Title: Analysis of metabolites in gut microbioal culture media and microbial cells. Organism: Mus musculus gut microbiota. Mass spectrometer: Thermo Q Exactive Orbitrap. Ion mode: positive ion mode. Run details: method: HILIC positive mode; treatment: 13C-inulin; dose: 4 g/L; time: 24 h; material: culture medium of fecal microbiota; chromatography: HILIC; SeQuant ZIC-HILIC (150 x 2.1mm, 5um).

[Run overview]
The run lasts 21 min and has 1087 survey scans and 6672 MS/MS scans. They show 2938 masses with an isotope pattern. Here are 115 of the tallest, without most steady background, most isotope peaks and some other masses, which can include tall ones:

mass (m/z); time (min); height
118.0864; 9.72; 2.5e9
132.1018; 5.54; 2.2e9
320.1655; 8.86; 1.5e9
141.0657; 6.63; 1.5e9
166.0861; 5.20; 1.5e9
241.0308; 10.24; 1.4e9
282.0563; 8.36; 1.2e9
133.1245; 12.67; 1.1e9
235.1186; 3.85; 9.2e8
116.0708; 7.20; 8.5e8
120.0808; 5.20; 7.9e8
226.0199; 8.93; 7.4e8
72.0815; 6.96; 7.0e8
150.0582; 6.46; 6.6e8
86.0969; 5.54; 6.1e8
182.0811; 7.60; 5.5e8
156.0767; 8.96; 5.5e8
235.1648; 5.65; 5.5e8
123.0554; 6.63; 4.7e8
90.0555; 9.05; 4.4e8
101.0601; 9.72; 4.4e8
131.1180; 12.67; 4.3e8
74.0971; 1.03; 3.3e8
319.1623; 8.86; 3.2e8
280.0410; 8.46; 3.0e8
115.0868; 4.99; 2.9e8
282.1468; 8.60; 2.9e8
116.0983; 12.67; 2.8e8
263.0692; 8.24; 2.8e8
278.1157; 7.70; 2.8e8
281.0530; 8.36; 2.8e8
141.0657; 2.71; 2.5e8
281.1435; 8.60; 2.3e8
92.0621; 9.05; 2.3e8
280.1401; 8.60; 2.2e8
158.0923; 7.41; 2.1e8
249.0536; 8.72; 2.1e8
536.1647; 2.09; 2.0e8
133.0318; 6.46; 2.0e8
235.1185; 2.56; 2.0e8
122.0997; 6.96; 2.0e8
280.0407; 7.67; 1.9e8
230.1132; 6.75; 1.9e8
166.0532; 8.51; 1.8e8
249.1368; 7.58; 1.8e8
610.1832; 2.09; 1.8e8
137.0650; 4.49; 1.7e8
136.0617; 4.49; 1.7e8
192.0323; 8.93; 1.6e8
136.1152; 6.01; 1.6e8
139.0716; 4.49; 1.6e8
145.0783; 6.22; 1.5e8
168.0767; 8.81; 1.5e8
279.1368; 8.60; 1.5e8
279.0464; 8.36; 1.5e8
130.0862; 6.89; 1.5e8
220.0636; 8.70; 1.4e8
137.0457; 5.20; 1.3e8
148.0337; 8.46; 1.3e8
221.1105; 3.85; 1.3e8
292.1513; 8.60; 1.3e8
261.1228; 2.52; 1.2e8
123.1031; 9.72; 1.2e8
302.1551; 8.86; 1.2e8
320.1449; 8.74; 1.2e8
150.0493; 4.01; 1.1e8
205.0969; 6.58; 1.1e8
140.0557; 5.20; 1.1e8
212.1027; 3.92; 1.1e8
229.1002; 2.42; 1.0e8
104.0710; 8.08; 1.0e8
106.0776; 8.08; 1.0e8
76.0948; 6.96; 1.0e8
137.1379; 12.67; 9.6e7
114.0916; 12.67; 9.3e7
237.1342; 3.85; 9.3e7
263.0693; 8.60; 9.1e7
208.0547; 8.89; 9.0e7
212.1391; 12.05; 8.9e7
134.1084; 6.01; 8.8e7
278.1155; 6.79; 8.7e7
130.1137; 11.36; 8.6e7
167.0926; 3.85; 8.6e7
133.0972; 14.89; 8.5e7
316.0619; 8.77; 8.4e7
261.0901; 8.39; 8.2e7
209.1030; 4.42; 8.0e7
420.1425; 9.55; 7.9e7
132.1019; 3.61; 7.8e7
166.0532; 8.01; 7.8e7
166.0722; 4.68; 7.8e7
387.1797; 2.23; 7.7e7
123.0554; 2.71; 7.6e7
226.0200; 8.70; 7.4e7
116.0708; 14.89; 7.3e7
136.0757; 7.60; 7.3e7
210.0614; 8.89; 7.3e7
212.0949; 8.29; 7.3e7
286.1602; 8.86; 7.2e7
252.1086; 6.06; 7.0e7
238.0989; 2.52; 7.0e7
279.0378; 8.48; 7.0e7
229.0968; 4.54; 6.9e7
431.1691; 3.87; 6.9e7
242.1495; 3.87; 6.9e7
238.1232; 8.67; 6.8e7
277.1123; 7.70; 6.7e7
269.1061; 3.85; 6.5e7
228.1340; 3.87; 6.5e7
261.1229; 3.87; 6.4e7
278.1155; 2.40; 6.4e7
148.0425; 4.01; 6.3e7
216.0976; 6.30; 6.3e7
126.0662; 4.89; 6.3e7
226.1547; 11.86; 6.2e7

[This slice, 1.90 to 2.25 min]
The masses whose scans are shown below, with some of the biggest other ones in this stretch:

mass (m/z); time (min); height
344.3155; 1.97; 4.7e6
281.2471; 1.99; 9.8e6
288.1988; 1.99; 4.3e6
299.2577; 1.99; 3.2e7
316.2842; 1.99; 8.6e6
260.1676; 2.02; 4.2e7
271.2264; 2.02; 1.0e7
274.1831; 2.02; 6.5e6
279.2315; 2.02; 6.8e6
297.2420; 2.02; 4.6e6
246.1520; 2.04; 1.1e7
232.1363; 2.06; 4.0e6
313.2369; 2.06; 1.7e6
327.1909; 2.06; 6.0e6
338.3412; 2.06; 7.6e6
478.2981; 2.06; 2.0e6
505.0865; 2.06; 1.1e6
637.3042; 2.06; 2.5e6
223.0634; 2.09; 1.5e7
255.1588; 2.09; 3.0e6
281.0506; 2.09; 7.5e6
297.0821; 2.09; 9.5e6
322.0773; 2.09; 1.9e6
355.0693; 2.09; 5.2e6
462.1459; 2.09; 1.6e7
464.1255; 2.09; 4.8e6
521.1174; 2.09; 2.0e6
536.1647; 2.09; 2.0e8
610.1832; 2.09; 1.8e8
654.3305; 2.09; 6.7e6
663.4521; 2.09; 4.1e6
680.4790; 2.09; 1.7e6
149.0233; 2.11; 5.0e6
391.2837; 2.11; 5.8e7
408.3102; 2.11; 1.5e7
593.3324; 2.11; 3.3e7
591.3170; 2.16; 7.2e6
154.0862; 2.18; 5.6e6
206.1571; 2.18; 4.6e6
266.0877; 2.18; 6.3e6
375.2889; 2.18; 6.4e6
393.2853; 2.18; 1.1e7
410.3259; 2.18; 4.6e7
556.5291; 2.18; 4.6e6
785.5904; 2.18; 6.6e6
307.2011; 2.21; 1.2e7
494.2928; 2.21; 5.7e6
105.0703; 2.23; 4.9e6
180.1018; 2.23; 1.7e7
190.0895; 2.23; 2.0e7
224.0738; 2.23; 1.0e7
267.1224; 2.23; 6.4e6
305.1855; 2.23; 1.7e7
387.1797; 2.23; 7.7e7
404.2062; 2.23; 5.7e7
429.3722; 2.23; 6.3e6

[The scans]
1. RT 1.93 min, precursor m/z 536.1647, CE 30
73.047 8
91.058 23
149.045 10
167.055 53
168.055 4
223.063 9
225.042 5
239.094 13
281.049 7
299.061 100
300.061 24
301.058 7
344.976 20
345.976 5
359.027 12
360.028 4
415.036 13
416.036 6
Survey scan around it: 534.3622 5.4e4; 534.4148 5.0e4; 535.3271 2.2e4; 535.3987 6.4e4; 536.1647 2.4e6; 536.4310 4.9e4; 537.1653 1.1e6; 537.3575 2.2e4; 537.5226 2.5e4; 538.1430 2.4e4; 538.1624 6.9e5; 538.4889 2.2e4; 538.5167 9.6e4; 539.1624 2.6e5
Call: Likely siloxane background ion. Confidence 0.95.

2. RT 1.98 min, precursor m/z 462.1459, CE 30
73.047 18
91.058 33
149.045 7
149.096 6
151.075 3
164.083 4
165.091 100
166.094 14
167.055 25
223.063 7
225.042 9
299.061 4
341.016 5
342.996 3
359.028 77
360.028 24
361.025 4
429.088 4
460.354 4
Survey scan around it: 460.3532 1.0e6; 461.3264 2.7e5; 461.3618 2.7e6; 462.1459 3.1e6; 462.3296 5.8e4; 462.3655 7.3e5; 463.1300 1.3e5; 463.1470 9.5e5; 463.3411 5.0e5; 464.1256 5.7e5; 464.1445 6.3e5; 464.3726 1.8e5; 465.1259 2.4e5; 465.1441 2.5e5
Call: Likely siloxane background ion. Confidence 0.95. The spectrum may be mixed.

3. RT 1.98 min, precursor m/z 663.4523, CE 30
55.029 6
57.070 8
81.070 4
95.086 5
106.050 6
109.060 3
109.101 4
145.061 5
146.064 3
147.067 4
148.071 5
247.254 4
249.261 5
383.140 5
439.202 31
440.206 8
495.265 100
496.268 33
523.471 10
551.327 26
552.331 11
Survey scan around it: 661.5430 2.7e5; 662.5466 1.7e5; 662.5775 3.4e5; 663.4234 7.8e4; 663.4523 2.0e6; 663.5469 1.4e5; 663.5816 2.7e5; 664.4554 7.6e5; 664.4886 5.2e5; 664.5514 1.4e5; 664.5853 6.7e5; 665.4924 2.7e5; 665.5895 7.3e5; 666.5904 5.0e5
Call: [M+H]+ of C42H63O4P, probably Tris(2,4-di-tert-butylphenyl)phosphate, CC(C)(C)c1ccc(OP(=O)(Oc2ccc(C(C)(C)C)cc2C(C)(C)C)Oc2ccc(C(C)(C)C)cc2C(C)(C)C)c(C(C)(C)C)c1. Confidence 0.79. Likely class: Organic phosphoric acids and derivatives.
Ranked candidates for C42H63O4P [M+H]+:
- 0.79 Tris(2,4-di-tert-butylphenyl)phosphate, CC(C)(C)c1ccc(OP(=O)(Oc2ccc(C(C)(C)C)cc2C(C)(C)C)Oc2ccc(C(C)(C)C)cc2C(C)(C)C)c(C(C)(C)C)c1
- 0.21 something else
Peak assignments:
- 57.070 C4H9+ (*C(C)(C)C)
- 95.086 C7H11+
- 383.140 C22H24O4P+
- 439.202 C26H32O4P+
- 495.265 C30H40O4P+
- 551.327 C34H48O4P+

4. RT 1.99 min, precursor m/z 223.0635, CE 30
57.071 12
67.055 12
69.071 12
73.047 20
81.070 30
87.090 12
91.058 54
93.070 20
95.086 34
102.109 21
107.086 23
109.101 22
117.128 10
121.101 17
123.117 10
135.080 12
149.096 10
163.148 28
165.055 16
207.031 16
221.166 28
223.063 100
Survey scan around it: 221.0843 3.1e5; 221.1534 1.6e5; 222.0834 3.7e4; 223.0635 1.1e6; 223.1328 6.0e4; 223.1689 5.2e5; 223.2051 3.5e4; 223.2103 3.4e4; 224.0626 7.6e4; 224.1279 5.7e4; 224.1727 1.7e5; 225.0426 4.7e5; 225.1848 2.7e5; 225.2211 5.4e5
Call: Small ions: 107.086 C8H11+, 95.086 C7H11+, 93.070 C7H9+, 81.070 C6H9+, 69.071 C5H9+, 67.055 C5H7+, 57.071 C4H9+.

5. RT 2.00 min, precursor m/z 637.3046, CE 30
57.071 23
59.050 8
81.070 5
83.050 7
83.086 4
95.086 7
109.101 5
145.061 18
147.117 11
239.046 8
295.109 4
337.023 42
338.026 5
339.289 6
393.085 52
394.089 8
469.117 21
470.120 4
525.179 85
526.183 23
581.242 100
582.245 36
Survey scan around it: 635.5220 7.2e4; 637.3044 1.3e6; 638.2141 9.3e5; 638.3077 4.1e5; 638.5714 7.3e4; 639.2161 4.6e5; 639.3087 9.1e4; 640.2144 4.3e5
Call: Tentative composition C33H51O8P2+. Confidence 0.58.
Peak assignments:
- 57.071 C4H9+
- 59.050 C3H7O+
- 81.070 C6H9+
- 83.050 C5H7O+
- 83.086 C6H11+
- 95.086 C7H11+
- 109.101 C8H13+
- 147.117 C11H15+
- 239.046 C11H12O4P+
- 337.023 C11H15O8P2+
- 339.289 C21H39O3+
- 393.085 C15H23O8P2+
- 469.117 C21H27O8P2+
- 525.179 C25H35O8P2+
- 581.242 C29H43O8P2+ loss of C4H8

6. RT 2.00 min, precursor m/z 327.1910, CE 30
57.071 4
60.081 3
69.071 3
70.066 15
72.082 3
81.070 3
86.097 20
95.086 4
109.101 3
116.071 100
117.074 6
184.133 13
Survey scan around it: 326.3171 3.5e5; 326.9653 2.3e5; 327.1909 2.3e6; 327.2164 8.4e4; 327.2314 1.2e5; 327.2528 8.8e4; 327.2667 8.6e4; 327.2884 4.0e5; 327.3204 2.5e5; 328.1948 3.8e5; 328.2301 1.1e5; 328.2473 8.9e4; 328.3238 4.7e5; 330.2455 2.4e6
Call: Ion C16H27N2O5+, likely [M+H]+ of C16H26N2O5; structure open. Confidence 0.95. Likely class: Carboxylic acids and derivatives.
Peak assignments:
- 70.066 C4H8N+
- 86.097 C5H12N+
- 116.071 C5H10NO2+
- 184.133 C10H18NO2+

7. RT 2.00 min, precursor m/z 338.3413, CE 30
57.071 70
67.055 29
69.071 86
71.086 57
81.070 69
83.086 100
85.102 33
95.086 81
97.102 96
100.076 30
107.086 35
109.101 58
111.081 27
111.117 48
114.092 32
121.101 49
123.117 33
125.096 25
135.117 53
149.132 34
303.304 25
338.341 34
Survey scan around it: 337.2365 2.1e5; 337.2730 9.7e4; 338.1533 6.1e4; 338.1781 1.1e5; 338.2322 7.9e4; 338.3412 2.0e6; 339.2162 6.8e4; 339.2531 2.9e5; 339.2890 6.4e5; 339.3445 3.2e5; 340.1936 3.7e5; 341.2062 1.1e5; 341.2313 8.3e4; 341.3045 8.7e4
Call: Ion C22H44NO+, likely [M+H]+ of C22H43NO; structure open. Confidence 0.93.
Peak assignments:
- 57.071 C4H9+
- 67.055 C5H7+
- 69.071 C5H9+
- 71.086 C5H11+
- 81.070 C6H9+
- 83.086 C6H11+
- 85.102 C6H13+
- 95.086 C7H11+
- 97.102 C7H13+
- 100.076 C5H10NO+
- 107.086 C8H11+
- 109.101 C8H13+
- 111.081 C7H11O+
- 111.117 C8H15+
- 114.092 C6H12NO+
- 121.101 C9H13+
- 123.117 C9H15+
- 125.096 C8H13O+
- 135.117 C10H15+
- 149.132 C11H17+
- 303.304 C22H39+ loss of H2O + NH3
- 338.341 C22H44NO+ (precursor)

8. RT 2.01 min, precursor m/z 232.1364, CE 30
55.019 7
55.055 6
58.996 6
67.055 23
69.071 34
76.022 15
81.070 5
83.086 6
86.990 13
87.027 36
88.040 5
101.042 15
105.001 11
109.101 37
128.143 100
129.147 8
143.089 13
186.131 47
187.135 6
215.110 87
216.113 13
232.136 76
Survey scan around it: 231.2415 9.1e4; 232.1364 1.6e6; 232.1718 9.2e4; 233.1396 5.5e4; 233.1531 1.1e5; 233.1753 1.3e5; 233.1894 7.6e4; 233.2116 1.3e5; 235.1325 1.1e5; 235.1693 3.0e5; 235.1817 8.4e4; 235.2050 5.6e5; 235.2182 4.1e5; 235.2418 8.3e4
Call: Ion C11H22NO2S+, likely [M+H]+ of C11H21NO2S; structure open. Confidence 0.97.
Ranked candidates for C11H21NO2S [M+H]+:
- 0.48 2-heptyl-1,3-thiazolidine-4-carboxylic acid, CCCCCCCC1NC(C(=O)O)CS1
- 0.52 something else
Peak assignments:
- 55.019 C3H3O+
- 55.055 C4H7+
- 58.996 C2H3S+
- 67.055 C5H7+
- 69.071 C5H9+
- 76.022 C2H6NS+
- 81.070 C6H9+
- 83.086 C6H11+
- 86.990 C3H3OS+
- 87.027 C4H7S+
- 88.040 C3H6NO2+
- 101.042 C5H9S+
- 105.001 C3H5O2S+
- 109.101 C8H13+
- 128.143 C8H18N+
- 143.089 C8H15S+ loss of C3H7NO2
- 186.131 C10H20NS+ loss of CH2O2
- 215.110 C11H19O2S+ loss of NH3
- 232.136 C11H22NO2S+ (precursor)

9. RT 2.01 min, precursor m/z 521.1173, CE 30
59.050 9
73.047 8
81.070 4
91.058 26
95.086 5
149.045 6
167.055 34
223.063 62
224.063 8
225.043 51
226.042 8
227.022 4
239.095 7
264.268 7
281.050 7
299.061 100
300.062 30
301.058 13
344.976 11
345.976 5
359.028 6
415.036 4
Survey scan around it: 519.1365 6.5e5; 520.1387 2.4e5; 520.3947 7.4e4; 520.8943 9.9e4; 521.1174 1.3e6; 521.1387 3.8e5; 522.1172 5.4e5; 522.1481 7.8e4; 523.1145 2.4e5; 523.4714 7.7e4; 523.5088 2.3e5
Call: Likely siloxane background ion. Confidence 0.95.

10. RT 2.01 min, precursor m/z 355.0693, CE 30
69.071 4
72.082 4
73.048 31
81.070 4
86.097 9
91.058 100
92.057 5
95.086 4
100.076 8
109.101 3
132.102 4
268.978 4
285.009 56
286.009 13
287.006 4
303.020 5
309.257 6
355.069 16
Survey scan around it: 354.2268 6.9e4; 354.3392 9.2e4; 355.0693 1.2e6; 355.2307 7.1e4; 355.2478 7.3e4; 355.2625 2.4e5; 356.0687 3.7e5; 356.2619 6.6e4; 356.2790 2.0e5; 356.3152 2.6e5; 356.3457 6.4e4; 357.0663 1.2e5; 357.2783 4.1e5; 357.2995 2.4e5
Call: Likely siloxane background ion. Confidence 0.95.

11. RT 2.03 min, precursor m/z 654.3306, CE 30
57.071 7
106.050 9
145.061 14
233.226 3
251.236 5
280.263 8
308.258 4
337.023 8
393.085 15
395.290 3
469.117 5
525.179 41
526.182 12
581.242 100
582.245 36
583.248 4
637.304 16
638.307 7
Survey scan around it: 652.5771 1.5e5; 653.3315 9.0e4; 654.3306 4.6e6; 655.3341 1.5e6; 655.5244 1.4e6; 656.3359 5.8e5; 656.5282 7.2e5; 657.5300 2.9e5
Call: Tentative composition C33H54NO8P2+. This spectrum alone may not be enough to confirm it. Confidence 0.59.
Ranked candidates for C33H50O8P2 [M+NH4]+:
- 0.30 CC(C)(C)c1ccc(OP2(=O)OCC3(CO2)COP(=O)(Oc2ccc(C(C)(C)C)cc2C(C)(C)C)OC3)c(C(C)(C)C)c1
- 0.70 something else
Peak assignments:
- 57.071 C4H9+
- 251.236 C17H31O+
- 280.263 C18H34NO+
- 308.258 C19H34NO2+
- 393.085 C15H23O8P2+
- 469.117 C21H27O8P2+
- 525.179 C25H35O8P2+
- 581.242 C29H43O8P2+ loss of C4H11N
- 637.304 C33H51O8P2+ loss of NH3

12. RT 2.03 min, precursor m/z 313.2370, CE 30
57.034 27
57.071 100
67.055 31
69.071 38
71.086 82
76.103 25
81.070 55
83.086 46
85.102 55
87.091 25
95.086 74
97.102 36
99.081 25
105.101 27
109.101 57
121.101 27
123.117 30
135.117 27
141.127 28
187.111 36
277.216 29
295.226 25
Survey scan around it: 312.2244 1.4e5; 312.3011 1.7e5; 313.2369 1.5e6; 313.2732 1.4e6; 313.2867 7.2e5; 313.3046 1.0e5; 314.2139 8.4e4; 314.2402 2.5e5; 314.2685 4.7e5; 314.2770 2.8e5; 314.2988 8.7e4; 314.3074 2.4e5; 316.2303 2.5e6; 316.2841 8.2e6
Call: Ion formula C18H33O4+; adduct and structure open. Confidence 0.95.
Peak assignments:
- 57.034 C3H5O+
- 57.071 C4H9+
- 67.055 C5H7+
- 69.071 C5H9+
- 71.086 C5H11+
- 81.070 C6H9+
- 83.086 C6H11+
- 85.102 C6H13+
- 95.086 C7H11+
- 97.102 C7H13+
- 99.081 C6H11O+
- 109.101 C8H13+
- 121.101 C9H13+
- 123.117 C9H15+
- 135.117 C10H15+
- 141.127 C9H17O+
- 277.216 C18H29O2+ loss of 2 H2O
- 295.226 C18H31O3+ loss of H2O

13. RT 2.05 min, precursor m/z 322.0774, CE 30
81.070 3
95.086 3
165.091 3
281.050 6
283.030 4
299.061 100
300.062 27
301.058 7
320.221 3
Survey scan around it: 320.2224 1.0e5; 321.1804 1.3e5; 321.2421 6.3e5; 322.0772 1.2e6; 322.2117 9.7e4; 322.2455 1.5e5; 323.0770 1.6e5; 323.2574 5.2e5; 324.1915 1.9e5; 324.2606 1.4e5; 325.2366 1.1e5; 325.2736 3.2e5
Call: Likely siloxane background ion. Confidence 0.95.

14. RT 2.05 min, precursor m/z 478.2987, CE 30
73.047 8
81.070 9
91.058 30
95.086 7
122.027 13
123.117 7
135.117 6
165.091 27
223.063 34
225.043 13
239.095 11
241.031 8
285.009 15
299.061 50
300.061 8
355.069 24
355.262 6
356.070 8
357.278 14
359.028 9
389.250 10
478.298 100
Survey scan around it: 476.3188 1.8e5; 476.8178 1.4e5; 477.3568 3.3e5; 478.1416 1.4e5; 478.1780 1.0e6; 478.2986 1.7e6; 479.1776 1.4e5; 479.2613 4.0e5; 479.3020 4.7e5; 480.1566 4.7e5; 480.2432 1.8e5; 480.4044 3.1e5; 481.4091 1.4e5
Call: Small ions: 135.117 C10H15+, 123.117 C9H15+, 95.086 C7H11+, 81.070 C6H9+.

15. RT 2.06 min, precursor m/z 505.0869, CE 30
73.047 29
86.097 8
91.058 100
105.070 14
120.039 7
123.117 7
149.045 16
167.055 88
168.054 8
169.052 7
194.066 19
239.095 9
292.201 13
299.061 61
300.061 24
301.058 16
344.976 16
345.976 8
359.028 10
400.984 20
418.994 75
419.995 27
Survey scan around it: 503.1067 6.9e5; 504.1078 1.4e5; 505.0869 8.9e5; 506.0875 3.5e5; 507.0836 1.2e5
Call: Small ions: 123.117 C9H15+, 105.070 C8H9+, 86.097 C5H12N+.

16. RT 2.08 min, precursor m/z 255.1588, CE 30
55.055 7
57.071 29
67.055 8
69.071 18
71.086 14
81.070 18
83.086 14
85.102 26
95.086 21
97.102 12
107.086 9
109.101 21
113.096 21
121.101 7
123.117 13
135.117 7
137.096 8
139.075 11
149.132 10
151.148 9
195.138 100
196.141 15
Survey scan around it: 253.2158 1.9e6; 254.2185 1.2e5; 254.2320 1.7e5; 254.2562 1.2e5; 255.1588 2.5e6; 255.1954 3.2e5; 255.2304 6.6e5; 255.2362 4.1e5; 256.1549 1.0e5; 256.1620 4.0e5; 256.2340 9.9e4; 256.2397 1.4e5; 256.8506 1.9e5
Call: Ion C14H23O4+, likely [M+H]+ of C14H22O4; structure open. Confidence 0.75.
Peak assignments:
- 55.055 C4H7+
- 57.071 C4H9+
- 67.055 C5H7+
- 69.071 C5H9+
- 71.086 C5H11+
- 81.070 C6H9+
- 83.086 C6H11+
- 85.102 C6H13+
- 95.086 C7H11+
- 97.102 C7H13+
- 107.086 C8H11+
- 109.101 C8H13+
- 113.096 C7H13O+
- 121.101 C9H13+
- 123.117 C9H15+
- 135.117 C10H15+
- 137.096 C9H13O+
- 139.075 C8H11O2+
- 149.132 C11H17+
- 151.148 C11H19+
- 195.138 C12H19O2+ loss of C2H4O2

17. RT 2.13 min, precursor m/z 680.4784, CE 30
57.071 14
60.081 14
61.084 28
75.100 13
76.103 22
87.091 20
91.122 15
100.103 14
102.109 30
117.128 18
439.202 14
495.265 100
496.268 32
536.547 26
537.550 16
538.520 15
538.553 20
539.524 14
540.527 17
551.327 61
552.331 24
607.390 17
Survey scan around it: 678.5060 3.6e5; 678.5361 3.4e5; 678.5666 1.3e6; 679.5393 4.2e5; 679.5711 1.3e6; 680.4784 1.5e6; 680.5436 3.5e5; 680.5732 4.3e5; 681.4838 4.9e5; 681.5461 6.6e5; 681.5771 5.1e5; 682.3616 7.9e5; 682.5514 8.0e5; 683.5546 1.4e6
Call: Elutes with scan 3, and the two masses fit one molecule, C42H63O4P, as [M+H]+ there and [M+NH4]+ here. The ion is then C42H67NO4P+.

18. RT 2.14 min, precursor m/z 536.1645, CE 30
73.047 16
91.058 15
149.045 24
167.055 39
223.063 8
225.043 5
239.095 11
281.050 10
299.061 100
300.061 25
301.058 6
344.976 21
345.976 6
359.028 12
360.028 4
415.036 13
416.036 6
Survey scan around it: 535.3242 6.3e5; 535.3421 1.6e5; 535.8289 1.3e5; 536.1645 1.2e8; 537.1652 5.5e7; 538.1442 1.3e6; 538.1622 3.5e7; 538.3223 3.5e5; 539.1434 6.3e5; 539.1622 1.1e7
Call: Likely siloxane background ion. Confidence 0.95.

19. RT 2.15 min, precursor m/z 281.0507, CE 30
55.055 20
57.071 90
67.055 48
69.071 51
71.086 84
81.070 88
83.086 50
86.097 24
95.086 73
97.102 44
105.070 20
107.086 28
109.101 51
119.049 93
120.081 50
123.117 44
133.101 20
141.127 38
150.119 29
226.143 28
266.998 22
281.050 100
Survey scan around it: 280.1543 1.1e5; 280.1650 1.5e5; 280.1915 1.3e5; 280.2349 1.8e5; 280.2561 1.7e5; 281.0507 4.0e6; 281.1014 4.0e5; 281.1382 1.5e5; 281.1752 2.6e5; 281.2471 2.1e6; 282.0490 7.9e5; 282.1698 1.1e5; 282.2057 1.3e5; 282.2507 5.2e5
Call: Small ions: 71.086 C5H11+, 69.071 C5H9+, 67.055 C5H7+, 57.071 C4H9+, 55.055 C4H7+.

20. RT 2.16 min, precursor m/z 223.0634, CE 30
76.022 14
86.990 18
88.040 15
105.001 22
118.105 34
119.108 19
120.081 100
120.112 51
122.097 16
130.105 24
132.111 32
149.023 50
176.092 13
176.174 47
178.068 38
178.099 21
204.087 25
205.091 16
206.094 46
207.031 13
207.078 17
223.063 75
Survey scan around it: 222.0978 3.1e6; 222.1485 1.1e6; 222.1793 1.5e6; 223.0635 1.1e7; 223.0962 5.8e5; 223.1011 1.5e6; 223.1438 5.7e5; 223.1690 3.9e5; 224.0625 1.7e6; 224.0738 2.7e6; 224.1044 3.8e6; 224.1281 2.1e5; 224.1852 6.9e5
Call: Small ions: 122.097 C8H12N+, 120.081 C8H10N+. Often a marker: 120.081 (phenylalanine immonium); isomers are possible.

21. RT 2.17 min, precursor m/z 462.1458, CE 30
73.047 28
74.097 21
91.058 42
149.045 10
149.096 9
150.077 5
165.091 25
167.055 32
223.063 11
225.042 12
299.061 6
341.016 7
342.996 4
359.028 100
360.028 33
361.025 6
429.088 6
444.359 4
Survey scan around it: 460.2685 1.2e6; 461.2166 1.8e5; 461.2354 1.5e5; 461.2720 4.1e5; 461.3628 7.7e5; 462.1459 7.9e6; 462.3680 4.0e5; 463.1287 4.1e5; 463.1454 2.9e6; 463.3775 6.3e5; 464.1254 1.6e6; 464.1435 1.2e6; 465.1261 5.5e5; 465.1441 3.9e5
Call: Likely siloxane background ion. Confidence 0.95.

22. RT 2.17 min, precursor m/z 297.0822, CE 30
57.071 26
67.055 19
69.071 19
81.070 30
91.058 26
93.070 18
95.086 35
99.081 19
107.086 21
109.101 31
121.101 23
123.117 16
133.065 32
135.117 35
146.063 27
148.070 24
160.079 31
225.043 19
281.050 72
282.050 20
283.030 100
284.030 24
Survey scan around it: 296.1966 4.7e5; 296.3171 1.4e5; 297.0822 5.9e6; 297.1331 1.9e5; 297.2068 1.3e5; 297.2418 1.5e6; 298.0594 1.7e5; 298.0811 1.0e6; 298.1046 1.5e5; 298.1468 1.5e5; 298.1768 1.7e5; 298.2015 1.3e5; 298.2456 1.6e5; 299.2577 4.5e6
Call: Likely metal adduct ion. Confidence 0.80.

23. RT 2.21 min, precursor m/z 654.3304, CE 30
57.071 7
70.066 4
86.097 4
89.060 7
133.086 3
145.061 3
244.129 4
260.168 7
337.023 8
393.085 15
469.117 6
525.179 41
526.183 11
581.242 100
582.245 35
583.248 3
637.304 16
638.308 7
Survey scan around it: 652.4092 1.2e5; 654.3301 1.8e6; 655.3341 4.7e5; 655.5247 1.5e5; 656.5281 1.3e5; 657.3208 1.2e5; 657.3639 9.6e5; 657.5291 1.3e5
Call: Precursor loses NH3 to 637.304. Small ions: 89.060 C4H9O2+, 57.071 C4H9+.

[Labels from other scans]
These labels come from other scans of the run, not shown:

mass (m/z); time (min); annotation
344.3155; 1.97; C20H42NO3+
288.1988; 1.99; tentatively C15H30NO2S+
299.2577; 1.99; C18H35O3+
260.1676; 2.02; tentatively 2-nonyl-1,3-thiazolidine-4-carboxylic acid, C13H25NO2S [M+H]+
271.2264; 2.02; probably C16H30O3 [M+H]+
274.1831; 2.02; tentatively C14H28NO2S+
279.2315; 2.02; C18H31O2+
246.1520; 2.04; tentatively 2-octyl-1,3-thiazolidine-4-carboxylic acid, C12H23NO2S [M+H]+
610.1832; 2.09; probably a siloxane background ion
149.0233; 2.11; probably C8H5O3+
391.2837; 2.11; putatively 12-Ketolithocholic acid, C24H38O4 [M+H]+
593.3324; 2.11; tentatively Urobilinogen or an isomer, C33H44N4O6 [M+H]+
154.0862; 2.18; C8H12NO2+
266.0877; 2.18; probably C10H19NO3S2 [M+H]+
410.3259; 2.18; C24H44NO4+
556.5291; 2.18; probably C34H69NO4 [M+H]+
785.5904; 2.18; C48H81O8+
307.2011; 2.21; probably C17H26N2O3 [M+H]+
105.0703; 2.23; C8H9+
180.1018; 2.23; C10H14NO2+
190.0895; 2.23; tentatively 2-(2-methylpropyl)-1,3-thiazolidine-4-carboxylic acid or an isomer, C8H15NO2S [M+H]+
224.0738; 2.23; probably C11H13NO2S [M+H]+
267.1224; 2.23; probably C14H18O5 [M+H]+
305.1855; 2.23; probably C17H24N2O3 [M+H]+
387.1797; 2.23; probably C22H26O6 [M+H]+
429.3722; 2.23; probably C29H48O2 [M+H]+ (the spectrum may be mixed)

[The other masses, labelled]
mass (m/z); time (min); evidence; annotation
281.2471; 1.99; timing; probably [M+H-H2O]+ of the molecule that gives 299.2577 (C18H34O3)
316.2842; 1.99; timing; probably [M+NH4]+ of the molecule that gives 299.2577 (C18H34O3)
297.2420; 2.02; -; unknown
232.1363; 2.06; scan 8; probably C11H21NO2S [M+H]+
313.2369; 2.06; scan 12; C18H33O4+
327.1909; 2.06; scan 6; probably C16H26N2O5 [M+H]+
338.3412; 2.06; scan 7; probably C22H43NO [M+H]+
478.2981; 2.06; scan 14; unknown
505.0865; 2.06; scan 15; unknown
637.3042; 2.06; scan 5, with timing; C33H51O8P2+, probably an in-source fragment of the molecule that gives 654.3305 (tentatively C33H54NO8P2+)
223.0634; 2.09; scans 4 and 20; unknown
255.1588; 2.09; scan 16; probably C14H22O4 [M+H]+
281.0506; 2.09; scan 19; unknown
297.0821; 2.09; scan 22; probably a metal adduct ion
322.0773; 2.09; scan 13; probably a siloxane background ion
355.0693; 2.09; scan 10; probably a siloxane background ion
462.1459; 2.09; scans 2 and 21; probably a siloxane background ion
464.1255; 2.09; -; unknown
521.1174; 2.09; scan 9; probably a siloxane background ion
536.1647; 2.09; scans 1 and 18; probably a siloxane background ion
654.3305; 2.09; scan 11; tentatively C33H54NO8P2+
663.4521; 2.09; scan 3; likely Tris(2,4-di-tert-butylphenyl)phosphate, C42H63O4P [M+H]+, usually a lab contaminant
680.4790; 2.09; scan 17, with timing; probably [M+NH4]+ of the molecule that gives 663.4521 (likely Tris(2,4-di-tert-butylphenyl)phosphate), usually a lab contaminant
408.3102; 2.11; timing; probably [M+NH4]+ of the molecule that gives 391.2837 (putatively 12-Ketolithocholic acid)
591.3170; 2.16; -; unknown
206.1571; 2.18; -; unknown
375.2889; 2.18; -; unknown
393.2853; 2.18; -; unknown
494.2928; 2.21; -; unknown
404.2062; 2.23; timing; probably [M+NH4]+ of the molecule that gives 387.1797 (C22H26O6)

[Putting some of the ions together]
- At 1.99 min, 3 masses probably come from one molecule, C18H34O3: 299.2577 [M+H]+, 316.2842 [M+NH4]+ and 281.2471 [M+H-H2O]+.
- At 2.09 min, 2 masses probably come from one molecule, likely Tris(2,4-di-tert-butylphenyl)phosphate (C42H63O4P), usually a lab contaminant: 663.4521 [M+H]+ and 680.4790 [M+NH4]+.
- At 2.11 min, 2 masses probably come from one molecule, putatively 12-Ketolithocholic acid (C24H38O4): 391.2837 [M+H]+ and 408.3102 [M+NH4]+.
- At 2.23 min, 2 masses probably come from one molecule, C22H26O6: 387.1797 [M+H]+ and 404.2062 [M+NH4]+.